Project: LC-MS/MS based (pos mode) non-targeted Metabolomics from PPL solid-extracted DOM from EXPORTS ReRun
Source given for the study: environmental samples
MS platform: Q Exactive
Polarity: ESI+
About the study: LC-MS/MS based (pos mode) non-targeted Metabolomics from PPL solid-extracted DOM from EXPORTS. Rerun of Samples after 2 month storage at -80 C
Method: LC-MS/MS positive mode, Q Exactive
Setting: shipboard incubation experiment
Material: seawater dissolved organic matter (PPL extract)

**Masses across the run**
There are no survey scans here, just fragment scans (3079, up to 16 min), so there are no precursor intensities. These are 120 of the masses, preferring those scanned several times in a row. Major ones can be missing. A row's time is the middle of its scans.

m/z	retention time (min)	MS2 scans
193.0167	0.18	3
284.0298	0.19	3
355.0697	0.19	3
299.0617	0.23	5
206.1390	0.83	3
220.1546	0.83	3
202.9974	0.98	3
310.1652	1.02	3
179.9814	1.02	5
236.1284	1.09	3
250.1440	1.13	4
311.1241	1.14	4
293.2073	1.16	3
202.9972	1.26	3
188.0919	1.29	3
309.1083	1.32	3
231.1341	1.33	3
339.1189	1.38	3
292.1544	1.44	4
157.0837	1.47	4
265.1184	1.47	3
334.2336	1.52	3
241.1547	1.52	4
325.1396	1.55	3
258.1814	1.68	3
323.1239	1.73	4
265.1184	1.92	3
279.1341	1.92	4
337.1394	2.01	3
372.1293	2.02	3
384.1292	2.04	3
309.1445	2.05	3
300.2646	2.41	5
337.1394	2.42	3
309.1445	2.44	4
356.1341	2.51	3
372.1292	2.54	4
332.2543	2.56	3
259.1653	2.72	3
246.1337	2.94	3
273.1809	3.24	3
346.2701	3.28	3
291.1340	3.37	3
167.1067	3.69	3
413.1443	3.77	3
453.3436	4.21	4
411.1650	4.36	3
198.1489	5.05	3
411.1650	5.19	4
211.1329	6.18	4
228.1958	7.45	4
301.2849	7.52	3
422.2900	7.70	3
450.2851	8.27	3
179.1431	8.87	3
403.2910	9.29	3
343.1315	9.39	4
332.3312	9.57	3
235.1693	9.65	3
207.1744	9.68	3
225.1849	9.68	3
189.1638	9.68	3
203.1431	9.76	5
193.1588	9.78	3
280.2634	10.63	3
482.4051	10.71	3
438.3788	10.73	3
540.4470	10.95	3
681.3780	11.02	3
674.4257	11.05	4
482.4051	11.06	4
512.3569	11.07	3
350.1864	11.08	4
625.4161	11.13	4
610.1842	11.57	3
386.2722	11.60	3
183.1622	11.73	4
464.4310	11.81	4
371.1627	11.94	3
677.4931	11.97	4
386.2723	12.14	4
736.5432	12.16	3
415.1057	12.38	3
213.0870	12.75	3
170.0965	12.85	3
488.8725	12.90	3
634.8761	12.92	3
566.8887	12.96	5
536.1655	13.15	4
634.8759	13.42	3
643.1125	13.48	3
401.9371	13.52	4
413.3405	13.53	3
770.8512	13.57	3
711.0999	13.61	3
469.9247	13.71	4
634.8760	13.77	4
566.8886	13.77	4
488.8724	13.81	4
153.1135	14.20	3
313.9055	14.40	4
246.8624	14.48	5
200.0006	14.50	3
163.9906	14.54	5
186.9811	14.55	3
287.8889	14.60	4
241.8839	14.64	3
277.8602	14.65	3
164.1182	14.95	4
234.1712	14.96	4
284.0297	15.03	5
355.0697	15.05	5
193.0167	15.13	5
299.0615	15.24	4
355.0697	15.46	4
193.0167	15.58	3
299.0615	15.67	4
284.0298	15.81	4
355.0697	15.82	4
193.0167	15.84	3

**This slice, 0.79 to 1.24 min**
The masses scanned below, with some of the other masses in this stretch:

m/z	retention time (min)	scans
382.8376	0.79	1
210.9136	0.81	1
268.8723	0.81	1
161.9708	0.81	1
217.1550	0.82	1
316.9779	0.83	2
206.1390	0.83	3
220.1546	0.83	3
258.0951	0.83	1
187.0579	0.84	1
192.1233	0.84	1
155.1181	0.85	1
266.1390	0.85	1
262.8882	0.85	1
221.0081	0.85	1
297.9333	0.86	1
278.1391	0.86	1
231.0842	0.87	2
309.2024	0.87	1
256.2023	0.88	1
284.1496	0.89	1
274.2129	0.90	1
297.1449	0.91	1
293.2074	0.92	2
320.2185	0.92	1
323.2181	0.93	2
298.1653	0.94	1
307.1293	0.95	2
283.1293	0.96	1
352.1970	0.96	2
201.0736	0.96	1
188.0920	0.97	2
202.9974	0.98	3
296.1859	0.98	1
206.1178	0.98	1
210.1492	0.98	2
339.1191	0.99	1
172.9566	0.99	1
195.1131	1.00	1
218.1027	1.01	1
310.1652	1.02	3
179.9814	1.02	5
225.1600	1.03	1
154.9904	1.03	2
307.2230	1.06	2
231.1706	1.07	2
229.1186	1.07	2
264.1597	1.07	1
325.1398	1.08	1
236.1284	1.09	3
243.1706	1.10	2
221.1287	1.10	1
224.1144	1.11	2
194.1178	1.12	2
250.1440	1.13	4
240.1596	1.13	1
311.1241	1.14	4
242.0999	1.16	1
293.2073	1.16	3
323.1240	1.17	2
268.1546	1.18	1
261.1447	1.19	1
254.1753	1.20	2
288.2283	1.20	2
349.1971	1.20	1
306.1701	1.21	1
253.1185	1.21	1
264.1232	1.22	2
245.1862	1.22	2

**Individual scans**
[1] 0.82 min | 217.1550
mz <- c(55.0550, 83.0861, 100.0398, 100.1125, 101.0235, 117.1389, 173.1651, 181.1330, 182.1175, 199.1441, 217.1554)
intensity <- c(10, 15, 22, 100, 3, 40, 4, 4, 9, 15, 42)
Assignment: Likely formula C10H20N2O3 ([M+H]+, ion C10H21N2O3+). Confidence 0.99. Class: Fatty Acyls.
Candidates for C10H20N2O3 [M+H]+, with the chance of each:
4-(6-aminohexylamino)-4-oxobutanoic acid, NCCCCCCNC(=O)CCC(=O)O (in silico), p=17%
something else, p=83%
Annotated peaks:
55.0550 C4H7+
83.0861 C6H11+
100.0398 C4H6NO2+
100.1125 C6H14N+
117.1389 C6H17N2+
173.1651 C9H21N2O+ loss of CO2
182.1175 C10H16NO2+ loss of H2O + NH3
199.1441 C10H19N2O2+ loss of H2O
217.1554 C10H21N2O3+ (precursor)

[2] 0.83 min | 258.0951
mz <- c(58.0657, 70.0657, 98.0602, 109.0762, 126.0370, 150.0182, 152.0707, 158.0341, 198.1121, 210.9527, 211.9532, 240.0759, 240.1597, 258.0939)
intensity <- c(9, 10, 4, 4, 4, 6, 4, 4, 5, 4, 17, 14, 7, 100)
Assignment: The ion is C9H17NNaO6+. This ion alone may not settle the call.

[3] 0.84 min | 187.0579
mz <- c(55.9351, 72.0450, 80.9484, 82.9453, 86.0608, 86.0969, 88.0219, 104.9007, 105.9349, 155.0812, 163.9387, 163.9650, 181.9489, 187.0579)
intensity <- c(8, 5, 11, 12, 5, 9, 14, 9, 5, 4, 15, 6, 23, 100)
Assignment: No confident match or formula.

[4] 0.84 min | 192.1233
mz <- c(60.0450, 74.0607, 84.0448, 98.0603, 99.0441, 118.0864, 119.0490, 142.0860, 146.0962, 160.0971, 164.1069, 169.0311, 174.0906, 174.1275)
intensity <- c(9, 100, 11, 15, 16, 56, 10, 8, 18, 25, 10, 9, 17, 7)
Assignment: The ion is C8H18NO4+. Confidence 1.00.
Candidates for C8H17NO4 [M+H]+, with the chance of each:
5-amino-4,6-dimethoxy-2-methyloxan-3-ol, COC1OC(C)C(O)C(OC)C1N, p=9%
4-amino-2-methoxy-4,6-dimethyloxane-3,5-diol, COC1OC(C)C(O)C(C)(N)C1O (in silico), p=7%
5-amino-2,3-dimethoxy-6-methyloxan-4-ol, COC1OC(C)C(N)C(O)C1OC, p=6%
2-methoxy-6-methyl-4-(methylamino)oxane-3,5-diol, CNC1C(O)C(C)OC(OC)C1O (in silico), p=3%
something else, p=75%
Annotated peaks:
60.0450 C2H6NO+
74.0607 C3H8NO+
84.0448 C4H6NO+
98.0603 C5H8NO+
99.0441 C5H7O2+
118.0864 C5H12NO2+ loss of C3H6O2
142.0860 C7H12NO2+
160.0971 C7H14NO3+ loss of CH4O

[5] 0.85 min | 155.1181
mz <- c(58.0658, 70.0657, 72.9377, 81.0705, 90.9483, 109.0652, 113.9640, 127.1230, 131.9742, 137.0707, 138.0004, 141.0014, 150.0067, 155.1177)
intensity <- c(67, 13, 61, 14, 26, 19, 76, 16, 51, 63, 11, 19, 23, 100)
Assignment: Tentative composition C8H15N2O+. Some main peaks are unassigned, so the spectrum may be mixed.

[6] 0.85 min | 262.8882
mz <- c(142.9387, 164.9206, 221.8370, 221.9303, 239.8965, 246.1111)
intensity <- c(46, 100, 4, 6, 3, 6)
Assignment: Reads as inorganic or metal-containing ion. Confidence 0.80.

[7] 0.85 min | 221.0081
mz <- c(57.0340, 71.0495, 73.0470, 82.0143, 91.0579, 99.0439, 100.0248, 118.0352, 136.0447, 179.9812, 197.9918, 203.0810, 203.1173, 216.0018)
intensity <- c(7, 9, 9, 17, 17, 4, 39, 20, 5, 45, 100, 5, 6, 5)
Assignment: No annotation.

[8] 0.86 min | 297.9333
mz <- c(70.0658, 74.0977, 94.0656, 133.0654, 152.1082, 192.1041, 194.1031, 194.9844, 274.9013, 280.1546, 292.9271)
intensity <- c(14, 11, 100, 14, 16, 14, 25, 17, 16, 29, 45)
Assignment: Reads as inorganic or metal-containing ion. This scan alone may not settle the call. Confidence 0.78.

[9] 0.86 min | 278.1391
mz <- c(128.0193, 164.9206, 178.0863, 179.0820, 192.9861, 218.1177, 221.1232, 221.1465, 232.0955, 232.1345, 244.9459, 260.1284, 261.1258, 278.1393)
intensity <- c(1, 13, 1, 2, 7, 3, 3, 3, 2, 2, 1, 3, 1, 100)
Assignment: Tentative composition C15H20NO4+.

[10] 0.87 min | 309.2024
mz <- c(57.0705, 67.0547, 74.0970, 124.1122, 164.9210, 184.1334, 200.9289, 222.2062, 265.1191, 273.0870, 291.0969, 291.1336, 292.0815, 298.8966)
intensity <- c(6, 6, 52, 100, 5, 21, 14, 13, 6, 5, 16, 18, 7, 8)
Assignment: Fragments with one fitting formula: 74.0970 C4H12N+, 67.0547 C5H7+. Ranked ion formulas (unconfirmed): C13H29N2O6+ 0.18.

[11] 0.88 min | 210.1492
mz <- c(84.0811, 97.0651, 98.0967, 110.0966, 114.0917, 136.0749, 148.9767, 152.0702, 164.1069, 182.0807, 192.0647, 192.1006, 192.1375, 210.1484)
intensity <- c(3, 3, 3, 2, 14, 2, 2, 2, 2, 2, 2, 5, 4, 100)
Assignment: The ion is C12H20NO2+. This scan alone may not settle the call. Confidence 0.92.
Annotated peaks:
84.0811 C5H10N+
97.0651 C6H9O+
98.0967 C6H12N+
110.0966 C7H12N+
114.0917 C6H12NO+ loss of C6H8O
152.0702 C8H10NO2+ loss of C4H10
164.1069 C10H14NO+ loss of C2H6O
210.1484 C12H20NO2+ (precursor)

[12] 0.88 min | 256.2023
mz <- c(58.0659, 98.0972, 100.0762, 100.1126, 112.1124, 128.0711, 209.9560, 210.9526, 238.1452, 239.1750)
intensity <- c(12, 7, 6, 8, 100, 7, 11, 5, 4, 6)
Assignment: Likely formula C13H25N3O2 ([M+H]+, ion C13H26N3O2+). Confidence 0.82.
Annotated peaks:
58.0659 C3H8N+
98.0972 C6H12N+
100.0762 C5H10NO+
100.1126 C6H14N+
112.1124 C7H14N+
128.0711 C6H10NO2+

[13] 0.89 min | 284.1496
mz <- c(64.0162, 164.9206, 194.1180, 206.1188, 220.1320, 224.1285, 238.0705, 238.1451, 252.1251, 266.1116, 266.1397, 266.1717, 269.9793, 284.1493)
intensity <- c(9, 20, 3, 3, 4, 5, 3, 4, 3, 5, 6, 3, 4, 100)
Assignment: Tentative composition C14H22NO5+. This ion alone may not settle the call.

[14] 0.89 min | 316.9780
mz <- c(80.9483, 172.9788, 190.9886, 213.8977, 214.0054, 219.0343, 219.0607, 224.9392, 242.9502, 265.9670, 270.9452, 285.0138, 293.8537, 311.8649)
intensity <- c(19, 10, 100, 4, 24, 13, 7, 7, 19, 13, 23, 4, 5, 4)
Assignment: Reads as inorganic or metal-containing ion. Confidence 0.80.

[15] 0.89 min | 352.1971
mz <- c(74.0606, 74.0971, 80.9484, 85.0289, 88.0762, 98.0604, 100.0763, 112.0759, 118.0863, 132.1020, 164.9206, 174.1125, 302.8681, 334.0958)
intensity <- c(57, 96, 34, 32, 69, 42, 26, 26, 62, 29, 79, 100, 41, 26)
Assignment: Likely formula C15H29NO8 ([M+H]+, ion C15H30NO8+). Confidence 0.81.
Candidates for C15H29NO8 [M+H]+, with the chance of each:
COC1OC(C)C(OC2OC(C)C(O)C(O)C2O)C(N(C)C)C1O (in silico), p=10%
COC1OC(C)C(O)C(O)C1OC1OC(C)C(O)C(N(C)C)C1O (in silico), p=3%
something else, p=87%
Annotated peaks:
74.0606 C3H8NO+
74.0971 C4H12N+
85.0289 C4H5O2+
88.0762 C4H10NO+
98.0604 C5H8NO+
100.0763 C5H10NO+
112.0759 C6H10NO+
118.0863 C5H12NO2+
132.1020 C6H14NO2+
174.1125 C8H16NO3+

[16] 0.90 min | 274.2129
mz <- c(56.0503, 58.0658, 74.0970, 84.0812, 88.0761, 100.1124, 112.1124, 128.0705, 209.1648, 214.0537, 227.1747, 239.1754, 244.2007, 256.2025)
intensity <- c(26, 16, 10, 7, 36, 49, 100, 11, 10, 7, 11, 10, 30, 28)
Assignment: Tentative composition C13H28N3O3+. This ion alone may not settle the call. Confidence 0.85.
Annotated peaks:
56.0503 C3H6N+
58.0658 C3H8N+
74.0970 C4H12N+
84.0812 C5H10N+
88.0761 C4H10NO+
100.1124 C6H14N+
112.1124 C7H14N+
128.0705 C6H10NO2+
209.1648 C12H21N2O+
239.1754 C13H23N2O2+ loss of H2O + NH3
256.2025 C13H26N3O2+ loss of H2O

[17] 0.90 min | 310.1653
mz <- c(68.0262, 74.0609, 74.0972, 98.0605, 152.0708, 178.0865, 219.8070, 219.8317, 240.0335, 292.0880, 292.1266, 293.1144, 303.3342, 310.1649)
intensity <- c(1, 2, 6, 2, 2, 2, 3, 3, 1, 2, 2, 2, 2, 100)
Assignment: Tentative composition C16H24NO5+. This scan alone may not settle the call.

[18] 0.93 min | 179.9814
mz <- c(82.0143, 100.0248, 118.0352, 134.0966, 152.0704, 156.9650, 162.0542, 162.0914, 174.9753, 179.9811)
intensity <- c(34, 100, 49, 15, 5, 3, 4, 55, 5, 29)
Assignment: Neutral losses: SO3 to 100.0248.

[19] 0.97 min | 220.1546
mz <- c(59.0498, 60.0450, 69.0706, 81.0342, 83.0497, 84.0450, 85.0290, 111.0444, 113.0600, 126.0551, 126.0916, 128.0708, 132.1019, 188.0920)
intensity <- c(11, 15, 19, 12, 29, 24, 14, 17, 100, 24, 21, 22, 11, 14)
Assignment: Tentative composition C10H22NO4+. This scan alone may not settle the call. Confidence 0.77.
Annotated peaks:
59.0498 C3H7O+
60.0450 C2H6NO+
69.0706 C5H9+
81.0342 C5H5O+
83.0497 C5H7O+
84.0450 C4H6NO+
85.0290 C4H5O2+
111.0444 C6H7O2+
113.0600 C6H9O2+
126.0916 C7H12NO+
132.1019 C6H14NO2+ loss of C4H8O2

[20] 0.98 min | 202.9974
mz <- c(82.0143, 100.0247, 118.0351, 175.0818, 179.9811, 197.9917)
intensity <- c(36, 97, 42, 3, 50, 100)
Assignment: Likely magnesium adduct ion: MgC4H7N2O4S+. Confidence 0.50.

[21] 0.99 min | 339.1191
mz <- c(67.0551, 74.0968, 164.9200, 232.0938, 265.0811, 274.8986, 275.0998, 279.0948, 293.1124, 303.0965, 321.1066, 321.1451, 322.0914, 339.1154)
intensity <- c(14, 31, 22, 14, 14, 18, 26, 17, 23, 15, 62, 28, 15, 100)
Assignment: Tentative composition C15H19N2O7+. This scan alone may not settle the call.

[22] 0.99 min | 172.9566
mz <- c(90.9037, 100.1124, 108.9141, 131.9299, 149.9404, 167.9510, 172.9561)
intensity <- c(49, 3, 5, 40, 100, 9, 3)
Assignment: Reads as inorganic or metal-containing ion. Confidence 0.80.

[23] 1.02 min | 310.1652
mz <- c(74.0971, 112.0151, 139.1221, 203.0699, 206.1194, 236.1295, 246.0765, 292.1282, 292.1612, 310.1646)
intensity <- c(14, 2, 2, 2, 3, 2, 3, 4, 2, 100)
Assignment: Tentative composition C16H24NO5+. This scan alone may not settle the call.

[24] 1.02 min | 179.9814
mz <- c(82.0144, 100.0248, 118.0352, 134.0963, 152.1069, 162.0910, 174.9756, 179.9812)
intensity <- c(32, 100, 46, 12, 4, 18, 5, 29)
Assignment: Neutral losses: SO3 to 100.0248.

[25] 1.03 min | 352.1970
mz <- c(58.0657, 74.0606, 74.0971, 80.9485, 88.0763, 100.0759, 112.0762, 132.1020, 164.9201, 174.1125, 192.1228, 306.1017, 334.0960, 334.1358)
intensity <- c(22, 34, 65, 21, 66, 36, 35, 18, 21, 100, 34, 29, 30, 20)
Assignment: Tentative composition C15H30NO8+. Confidence 0.51.
Annotated peaks:
58.0657 C3H8N+
74.0606 C3H8NO+
74.0971 C4H12N+
88.0763 C4H10NO+
100.0759 C5H10NO+
112.0762 C6H10NO+
132.1020 C6H14NO2+
174.1125 C8H16NO3+
192.1228 C8H18NO4+

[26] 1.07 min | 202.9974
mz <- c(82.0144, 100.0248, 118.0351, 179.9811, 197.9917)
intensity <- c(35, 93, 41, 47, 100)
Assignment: Likely magnesium adduct ion: MgC4H7N2O4S+. Confidence 0.50.

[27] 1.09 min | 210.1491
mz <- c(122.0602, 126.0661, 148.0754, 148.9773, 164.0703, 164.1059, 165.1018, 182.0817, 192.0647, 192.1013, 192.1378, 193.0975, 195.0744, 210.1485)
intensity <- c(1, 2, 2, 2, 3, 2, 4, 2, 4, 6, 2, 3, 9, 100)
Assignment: The ion is C12H20NO2+. This scan alone may not settle the call.

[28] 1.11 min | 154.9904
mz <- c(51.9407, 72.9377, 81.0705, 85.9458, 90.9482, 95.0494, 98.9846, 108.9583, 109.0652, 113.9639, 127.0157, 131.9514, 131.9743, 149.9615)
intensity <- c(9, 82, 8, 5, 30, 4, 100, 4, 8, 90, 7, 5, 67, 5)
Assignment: Reads as inorganic or metal-containing ion. Confidence 0.80.

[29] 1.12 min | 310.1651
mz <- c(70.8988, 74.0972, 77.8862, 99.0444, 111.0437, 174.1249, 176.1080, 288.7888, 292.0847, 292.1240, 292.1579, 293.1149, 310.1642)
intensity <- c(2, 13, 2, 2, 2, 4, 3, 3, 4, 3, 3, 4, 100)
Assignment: Tentative composition C16H24NO5+. This scan alone may not settle the call. Confidence 0.79.
Annotated peaks:
74.0972 C4H12N+
99.0444 C5H7O2+
111.0437 C6H7O2+
176.1080 C11H14NO+
310.1642 C16H24NO5+ (precursor)

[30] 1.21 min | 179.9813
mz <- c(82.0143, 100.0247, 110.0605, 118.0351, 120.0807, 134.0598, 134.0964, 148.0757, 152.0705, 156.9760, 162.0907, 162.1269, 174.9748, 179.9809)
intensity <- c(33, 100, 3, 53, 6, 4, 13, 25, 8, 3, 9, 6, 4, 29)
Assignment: Neutral losses: SO3 to 100.0247.

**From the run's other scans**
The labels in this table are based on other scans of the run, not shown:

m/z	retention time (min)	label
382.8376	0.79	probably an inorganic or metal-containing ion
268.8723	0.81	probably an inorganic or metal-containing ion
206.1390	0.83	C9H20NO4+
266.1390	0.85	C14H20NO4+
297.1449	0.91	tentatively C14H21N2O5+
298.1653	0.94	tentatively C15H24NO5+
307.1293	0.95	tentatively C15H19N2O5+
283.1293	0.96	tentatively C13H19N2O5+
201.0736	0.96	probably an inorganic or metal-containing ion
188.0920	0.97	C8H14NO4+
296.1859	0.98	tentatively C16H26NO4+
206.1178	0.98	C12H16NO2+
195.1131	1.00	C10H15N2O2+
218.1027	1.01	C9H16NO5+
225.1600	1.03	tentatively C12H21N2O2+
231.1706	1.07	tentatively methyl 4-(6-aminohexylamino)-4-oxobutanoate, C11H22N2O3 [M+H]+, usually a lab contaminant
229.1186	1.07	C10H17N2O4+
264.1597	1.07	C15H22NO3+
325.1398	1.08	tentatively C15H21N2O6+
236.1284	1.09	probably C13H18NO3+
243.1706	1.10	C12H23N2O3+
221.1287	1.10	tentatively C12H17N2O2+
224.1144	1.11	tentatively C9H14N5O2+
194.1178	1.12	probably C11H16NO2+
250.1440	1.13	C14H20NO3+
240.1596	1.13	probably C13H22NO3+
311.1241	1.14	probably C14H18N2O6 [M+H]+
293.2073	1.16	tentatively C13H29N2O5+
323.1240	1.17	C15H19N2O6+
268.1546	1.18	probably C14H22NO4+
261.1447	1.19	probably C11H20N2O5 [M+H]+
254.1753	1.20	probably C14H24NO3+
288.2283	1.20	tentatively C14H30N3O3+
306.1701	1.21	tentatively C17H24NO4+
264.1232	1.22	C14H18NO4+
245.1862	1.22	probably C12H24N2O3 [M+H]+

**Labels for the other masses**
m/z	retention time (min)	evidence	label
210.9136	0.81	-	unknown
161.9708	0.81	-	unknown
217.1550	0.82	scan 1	probably C10H20N2O3 [M+H]+
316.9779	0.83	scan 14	probably an inorganic or metal-containing ion
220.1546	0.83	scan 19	tentatively C10H22NO4+
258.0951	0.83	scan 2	probably C9H17NNaO6+
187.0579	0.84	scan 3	unknown
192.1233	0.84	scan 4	C8H18NO4+
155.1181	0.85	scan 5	tentatively C8H15N2O+ (the spectrum may be mixed)
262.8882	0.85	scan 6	probably an inorganic or metal-containing ion
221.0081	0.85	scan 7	unknown
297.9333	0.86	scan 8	probably an inorganic or metal-containing ion
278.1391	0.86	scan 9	tentatively C15H20NO4+
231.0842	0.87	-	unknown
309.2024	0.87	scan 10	unknown
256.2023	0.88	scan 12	probably C13H25N3O2 [M+H]+
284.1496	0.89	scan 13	tentatively C14H22NO5+
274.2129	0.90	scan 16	tentatively C13H28N3O3+
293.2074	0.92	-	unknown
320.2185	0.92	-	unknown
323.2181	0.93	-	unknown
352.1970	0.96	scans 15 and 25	probably C15H29NO8 [M+H]+
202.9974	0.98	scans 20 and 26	probably a magnesium adduct ion
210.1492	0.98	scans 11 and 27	probably C12H20NO2+
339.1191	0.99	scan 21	tentatively C15H19N2O7+
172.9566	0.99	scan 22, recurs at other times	probably an inorganic or metal-containing ion (perhaps background, or a peak's tail)
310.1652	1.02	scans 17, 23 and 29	tentatively C16H24NO5+
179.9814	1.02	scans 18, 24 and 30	unknown
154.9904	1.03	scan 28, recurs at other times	probably an inorganic or metal-containing ion (perhaps background, or a peak's tail)
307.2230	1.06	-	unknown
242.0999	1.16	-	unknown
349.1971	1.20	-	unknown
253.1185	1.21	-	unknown